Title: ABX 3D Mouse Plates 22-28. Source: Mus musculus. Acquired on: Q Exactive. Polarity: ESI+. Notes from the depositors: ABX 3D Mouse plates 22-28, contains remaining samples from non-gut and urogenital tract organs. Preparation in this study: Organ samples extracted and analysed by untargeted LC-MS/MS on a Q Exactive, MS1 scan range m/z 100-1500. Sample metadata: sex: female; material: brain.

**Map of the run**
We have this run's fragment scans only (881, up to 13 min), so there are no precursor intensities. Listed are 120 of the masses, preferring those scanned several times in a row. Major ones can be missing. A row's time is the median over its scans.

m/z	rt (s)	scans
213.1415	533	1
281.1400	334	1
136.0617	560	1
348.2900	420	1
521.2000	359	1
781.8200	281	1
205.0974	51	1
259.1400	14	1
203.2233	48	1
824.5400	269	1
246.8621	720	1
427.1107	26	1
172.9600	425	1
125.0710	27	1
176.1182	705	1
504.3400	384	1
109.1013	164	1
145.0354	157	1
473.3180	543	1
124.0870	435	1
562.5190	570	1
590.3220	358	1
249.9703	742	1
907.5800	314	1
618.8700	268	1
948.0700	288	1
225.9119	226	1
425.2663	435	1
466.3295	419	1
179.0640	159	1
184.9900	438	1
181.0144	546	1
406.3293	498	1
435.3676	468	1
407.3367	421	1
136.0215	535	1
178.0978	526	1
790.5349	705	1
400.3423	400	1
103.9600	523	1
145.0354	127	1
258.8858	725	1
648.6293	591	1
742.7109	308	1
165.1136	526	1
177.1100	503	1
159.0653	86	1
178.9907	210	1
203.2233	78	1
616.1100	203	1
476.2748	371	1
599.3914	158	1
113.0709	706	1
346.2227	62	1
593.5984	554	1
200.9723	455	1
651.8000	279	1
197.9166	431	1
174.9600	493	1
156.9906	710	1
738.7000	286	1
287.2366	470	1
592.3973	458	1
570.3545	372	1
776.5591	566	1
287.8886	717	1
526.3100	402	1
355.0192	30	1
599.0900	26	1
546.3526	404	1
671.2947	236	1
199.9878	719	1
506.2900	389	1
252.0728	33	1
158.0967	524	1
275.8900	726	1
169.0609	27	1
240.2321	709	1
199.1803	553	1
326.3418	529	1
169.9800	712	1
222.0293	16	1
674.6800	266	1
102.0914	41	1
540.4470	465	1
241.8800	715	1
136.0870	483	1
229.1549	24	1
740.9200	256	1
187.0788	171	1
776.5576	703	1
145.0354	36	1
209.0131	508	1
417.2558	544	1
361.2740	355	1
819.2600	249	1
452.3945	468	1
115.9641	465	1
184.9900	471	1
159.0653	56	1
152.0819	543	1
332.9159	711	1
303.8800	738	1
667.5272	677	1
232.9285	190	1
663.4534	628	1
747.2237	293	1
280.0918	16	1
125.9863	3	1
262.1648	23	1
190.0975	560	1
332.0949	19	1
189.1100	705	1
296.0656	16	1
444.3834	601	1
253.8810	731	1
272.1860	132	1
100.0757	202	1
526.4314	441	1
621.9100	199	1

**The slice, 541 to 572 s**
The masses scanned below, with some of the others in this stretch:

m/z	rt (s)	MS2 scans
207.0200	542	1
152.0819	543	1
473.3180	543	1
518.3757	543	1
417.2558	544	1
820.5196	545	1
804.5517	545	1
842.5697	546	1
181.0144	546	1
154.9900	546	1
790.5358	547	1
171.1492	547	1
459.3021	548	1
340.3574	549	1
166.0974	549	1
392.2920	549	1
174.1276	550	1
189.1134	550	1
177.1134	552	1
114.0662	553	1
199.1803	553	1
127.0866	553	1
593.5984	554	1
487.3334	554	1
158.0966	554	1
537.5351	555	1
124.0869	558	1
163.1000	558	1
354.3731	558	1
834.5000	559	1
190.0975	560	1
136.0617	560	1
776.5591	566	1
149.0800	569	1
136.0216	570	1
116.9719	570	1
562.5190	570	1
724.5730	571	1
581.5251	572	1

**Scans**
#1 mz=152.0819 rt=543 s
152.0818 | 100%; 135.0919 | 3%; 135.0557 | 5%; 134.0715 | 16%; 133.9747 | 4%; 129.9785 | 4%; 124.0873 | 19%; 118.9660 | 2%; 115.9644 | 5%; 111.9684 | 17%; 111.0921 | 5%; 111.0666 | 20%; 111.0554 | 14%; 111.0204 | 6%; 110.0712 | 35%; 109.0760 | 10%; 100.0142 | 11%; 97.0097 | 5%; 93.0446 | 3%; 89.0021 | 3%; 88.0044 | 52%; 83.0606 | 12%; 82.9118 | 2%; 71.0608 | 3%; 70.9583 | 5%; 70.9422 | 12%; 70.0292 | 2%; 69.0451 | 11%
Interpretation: Ion formula probably C7H10N3O+. Estimated probability 0.72.
Assigned peaks:
  152.0818 C7H10N3O+ precursor
  135.0557 C7H7N2O+
  134.0715 C7H8N3+
  124.0873 C6H10N3+
  111.0554 C5H7N2O+
  110.0712 C5H8N3+
  109.0760 C6H9N2+
  93.0446 C5H5N2+
  83.0606 C4H7N2+
  71.0608 C3H7N2+
  70.0292 C3H4NO+
  69.0451 C3H5N2+

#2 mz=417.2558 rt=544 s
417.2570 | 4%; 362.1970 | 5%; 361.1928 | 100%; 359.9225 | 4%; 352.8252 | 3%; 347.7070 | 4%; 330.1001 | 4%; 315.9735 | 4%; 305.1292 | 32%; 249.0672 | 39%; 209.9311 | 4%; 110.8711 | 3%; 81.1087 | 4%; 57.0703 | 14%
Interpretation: Ion C25H38O3P+, likely [M+H]+ of C25H37O3P; structure open. Estimated probability 0.90.
Assigned peaks:
  417.2570 C25H38O3P+ precursor
  361.1928 C21H30O3P+
  249.0672 C13H14O3P+
  57.0703 C4H9+
Possible structures for C25H37O3P [M+H]+ (probability):
  0.08 CC(C)(C)c1ccc(OP(C)(=O)Oc2ccc(C(C)(C)C)cc2C(C)(C)C)cc1 (in silico)
  0.05 Cc1ccc(OP(O)Oc2ccc(C(C)(C)C)cc2C(C)(C)C)c(C(C)(C)C)c1
  0.04 Cc1cc(C(C)(C)C)ccc1OP(O)Oc1ccc(C(C)(C)C)cc1C(C)(C)C
  0.83 other

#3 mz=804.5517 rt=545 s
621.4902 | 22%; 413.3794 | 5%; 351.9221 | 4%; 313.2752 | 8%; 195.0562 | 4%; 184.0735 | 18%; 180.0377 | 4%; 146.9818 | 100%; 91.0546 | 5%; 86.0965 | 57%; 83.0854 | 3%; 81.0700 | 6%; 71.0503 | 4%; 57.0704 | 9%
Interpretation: Ion C44H80NNaO8P+, likely [M+Na]+ of C44H80NO8P; structure open. Estimated probability 0.73. Class: Glycerophospholipids.
Assigned peaks:
  621.4902 C41H65O4+
  413.3794 C29H49O+
  146.9818 C2H5NaO4P+
  91.0546 C7H7+
  86.0965 C5H12N+
  81.0700 C6H9+
  57.0704 C4H9+

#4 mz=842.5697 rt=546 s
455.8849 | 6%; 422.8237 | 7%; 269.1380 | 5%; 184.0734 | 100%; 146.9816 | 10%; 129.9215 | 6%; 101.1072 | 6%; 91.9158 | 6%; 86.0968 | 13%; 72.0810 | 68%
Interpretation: Small ions: 101.1072 C5H13N2+, 86.0968 C5H12N+, 72.0810 C4H10N+.

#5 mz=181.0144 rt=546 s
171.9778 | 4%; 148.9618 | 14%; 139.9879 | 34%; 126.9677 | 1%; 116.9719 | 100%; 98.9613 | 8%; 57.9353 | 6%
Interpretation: Reads as inorganic or metal-containing ion. Estimated probability 0.80.

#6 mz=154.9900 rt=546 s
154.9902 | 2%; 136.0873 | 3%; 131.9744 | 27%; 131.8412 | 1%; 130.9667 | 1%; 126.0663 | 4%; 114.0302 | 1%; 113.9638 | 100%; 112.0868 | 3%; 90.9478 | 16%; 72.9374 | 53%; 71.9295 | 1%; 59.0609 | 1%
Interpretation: Reads as inorganic or metal-containing ion. Estimated probability 0.80.

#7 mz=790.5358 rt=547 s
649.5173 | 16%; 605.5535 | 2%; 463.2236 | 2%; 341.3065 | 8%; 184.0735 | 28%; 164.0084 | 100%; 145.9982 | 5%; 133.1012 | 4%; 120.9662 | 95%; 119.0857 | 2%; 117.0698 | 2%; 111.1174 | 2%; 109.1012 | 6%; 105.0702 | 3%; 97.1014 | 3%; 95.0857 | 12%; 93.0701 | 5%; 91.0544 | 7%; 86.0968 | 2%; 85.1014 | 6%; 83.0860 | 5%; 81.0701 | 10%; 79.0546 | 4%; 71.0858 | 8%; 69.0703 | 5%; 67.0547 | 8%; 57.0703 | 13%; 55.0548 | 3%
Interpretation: Ion formula probably C43H78NNaO8P+. Estimated probability 0.58. Class: Glycerophospholipids.
Assigned peaks:
  341.3065 C21H41O3+
  164.0084 C2H8NNaO4P+
  145.9982 C2H6NNaO3P+
  133.1012 C10H13+
  109.1012 C8H13+
  95.0857 C7H11+
  93.0701 C7H9+
  91.0544 C7H7+
  85.1014 C6H13+
  83.0860 C6H11+
  81.0701 C6H9+
  79.0546 C6H7+
  71.0858 C5H11+
  69.0703 C5H9+
  67.0547 C5H7+
  57.0703 C4H9+

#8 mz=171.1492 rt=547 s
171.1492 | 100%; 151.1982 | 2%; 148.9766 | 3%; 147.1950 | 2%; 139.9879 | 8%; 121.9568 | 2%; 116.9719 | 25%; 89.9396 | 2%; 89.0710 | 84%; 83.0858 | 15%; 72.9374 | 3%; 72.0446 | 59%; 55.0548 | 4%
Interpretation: [M+H]+ of C9H18N2O; best candidate, uncertain: 3-Cyclohexyl-1,1-dimethylurea, CN(C)C(=O)NC1CCCCC1. Estimated probability 0.58.
Assigned peaks:
  171.1492 C9H19N2O+ precursor
  89.0710 C3H9N2O+
  83.0858 C6H11+
  72.0446 C3H6NO+
  55.0548 C4H7+
Possible structures for C9H18N2O [M+H]+ (probability):
  0.58 3-Cyclohexyl-1,1-dimethylurea, CN(C)C(=O)NC1CCCCC1
  0.42 other

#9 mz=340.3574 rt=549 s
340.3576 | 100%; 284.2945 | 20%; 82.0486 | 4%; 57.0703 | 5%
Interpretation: Composition C22H46NO+; not identified further. Estimated probability 0.99.
Assigned peaks:
  340.3576 C22H46NO+ precursor
  284.2945 C18H38NO+
  57.0703 C4H9+

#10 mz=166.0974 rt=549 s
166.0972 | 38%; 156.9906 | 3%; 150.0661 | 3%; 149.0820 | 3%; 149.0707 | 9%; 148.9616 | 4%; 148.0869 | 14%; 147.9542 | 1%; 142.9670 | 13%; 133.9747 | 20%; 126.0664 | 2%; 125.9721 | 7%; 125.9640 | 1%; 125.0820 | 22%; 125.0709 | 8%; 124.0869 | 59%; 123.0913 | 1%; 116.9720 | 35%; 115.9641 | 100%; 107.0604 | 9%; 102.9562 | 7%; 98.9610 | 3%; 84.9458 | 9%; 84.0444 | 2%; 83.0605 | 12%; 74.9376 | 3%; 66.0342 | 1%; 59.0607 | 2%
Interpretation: Ion formula probably C8H12N3O+. A better scan would help confirm this. Some main peaks are unassigned, so the spectrum may be mixed.

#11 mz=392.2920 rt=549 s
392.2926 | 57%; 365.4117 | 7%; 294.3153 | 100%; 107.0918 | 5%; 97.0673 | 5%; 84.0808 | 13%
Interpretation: Ion formula probably C20H43NO4P+. Possibly formed in the source. Estimated probability 0.64.
Assigned peaks:
  392.2926 C20H43NO4P+ precursor
  294.3153 C20H40N+
  84.0808 C5H10N+

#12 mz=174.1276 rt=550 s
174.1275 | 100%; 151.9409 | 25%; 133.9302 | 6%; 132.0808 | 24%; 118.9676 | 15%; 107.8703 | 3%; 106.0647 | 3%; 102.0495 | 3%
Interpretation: Ion C12H16N+, likely [M+H]+ of C12H15N; structure open.

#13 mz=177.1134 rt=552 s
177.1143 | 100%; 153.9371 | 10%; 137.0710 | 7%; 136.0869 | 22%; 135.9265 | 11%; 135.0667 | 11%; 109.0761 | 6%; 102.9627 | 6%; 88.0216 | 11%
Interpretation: Ion formula probably C9H13N4+. A better scan would help confirm this.

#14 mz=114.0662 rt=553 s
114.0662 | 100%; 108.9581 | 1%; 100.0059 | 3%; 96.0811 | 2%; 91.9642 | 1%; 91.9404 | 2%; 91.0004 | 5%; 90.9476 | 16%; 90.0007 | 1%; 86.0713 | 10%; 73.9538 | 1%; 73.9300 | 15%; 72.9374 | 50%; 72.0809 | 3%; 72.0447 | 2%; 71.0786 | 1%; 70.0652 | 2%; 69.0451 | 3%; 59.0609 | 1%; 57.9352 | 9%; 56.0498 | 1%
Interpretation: Composition C4H8N3O+; not identified further.

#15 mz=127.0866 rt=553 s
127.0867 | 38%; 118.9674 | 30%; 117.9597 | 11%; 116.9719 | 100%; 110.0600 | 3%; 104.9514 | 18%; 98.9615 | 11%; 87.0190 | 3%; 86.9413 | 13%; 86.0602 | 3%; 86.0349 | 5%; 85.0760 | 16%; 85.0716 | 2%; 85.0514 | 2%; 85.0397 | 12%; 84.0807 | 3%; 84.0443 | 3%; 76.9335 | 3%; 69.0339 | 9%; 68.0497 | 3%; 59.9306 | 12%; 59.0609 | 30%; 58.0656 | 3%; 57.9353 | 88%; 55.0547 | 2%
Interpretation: Ion C6H11N2O+, likely [M+H]+ of C6H10N2O; structure open.

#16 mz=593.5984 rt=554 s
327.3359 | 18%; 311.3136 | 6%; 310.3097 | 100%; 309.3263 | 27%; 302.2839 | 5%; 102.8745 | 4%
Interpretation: [M+H]+ of C38H76N2O2; probably CCCCCCCCCCCCCCCCCC(=O)NCCNC(=O)CCCCCCCCCCCCCCCCC or a near isomer. Estimated probability 0.75. Class: Fatty Acyls.
Assigned peaks:
  310.3097 C20H40NO+
  309.3263 C20H41N2+
  302.2839 C21H36N+

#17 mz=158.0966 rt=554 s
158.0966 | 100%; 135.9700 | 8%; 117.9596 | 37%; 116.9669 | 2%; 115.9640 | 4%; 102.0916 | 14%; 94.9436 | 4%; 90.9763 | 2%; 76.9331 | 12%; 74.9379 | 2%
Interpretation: Reads as inorganic or metal-containing ion. Estimated probability 0.80.

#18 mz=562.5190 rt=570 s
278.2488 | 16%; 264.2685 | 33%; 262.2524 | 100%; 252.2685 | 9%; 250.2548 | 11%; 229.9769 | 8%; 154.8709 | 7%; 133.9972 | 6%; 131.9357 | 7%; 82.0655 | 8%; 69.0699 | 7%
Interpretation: Probably Cer 36:3;O2, C36H67NO3, as [M+H]+. Estimated probability 0.89.
Assigned peaks:
  278.2488 C18H32NO+
  264.2685 C18H34N+
  262.2524 C18H32N+
  252.2685 C17H34N+
  82.0655 C5H8N+
  69.0699 C5H9+

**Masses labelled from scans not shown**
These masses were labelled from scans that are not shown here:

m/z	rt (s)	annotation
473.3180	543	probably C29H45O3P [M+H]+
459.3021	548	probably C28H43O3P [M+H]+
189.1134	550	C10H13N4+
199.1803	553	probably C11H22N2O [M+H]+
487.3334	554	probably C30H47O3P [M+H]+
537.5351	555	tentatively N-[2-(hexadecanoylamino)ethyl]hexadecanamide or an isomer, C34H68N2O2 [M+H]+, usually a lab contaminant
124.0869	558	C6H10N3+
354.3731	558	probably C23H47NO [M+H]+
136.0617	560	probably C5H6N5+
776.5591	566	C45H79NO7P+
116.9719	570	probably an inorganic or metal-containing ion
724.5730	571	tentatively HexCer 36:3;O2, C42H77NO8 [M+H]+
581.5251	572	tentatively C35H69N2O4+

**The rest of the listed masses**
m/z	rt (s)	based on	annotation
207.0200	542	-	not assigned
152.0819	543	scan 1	tentatively C7H10N3O+
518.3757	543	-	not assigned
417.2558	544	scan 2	probably C25H37O3P [M+H]+
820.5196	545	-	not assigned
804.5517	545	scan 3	probably C44H80NO8P [M+Na]+
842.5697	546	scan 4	not assigned
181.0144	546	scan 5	probably an inorganic or metal-containing ion
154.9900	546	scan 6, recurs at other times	probably an inorganic or metal-containing ion (perhaps background, or a peak's tail)
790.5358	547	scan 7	tentatively C43H78NNaO8P+
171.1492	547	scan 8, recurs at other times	tentatively 3-Cyclohexyl-1,1-dimethylurea, C9H18N2O [M+H]+ (perhaps background, or a peak's tail)
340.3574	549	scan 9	C22H46NO+
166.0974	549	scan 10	tentatively C8H12N3O+ (the spectrum may be mixed)
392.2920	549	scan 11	tentatively C20H43NO4P+
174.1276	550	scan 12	probably C12H15N [M+H]+
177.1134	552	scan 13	tentatively C9H13N4+
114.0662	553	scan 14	probably C4H8N3O+
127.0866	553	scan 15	probably C6H10N2O [M+H]+
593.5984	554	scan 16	likely CCCCCCCCCCCCCCCCCC(=O)NCCNC(=O)CCCCCCCCCCCCCCCCC or an isomer, C38H76N2O2 [M+H]+, usually a lab contaminant
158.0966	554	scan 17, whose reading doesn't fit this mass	not assigned
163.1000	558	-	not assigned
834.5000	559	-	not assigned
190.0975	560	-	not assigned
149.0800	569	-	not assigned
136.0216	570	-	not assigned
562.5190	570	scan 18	likely Cer 36:3;O2, C36H67NO3 [M+H]+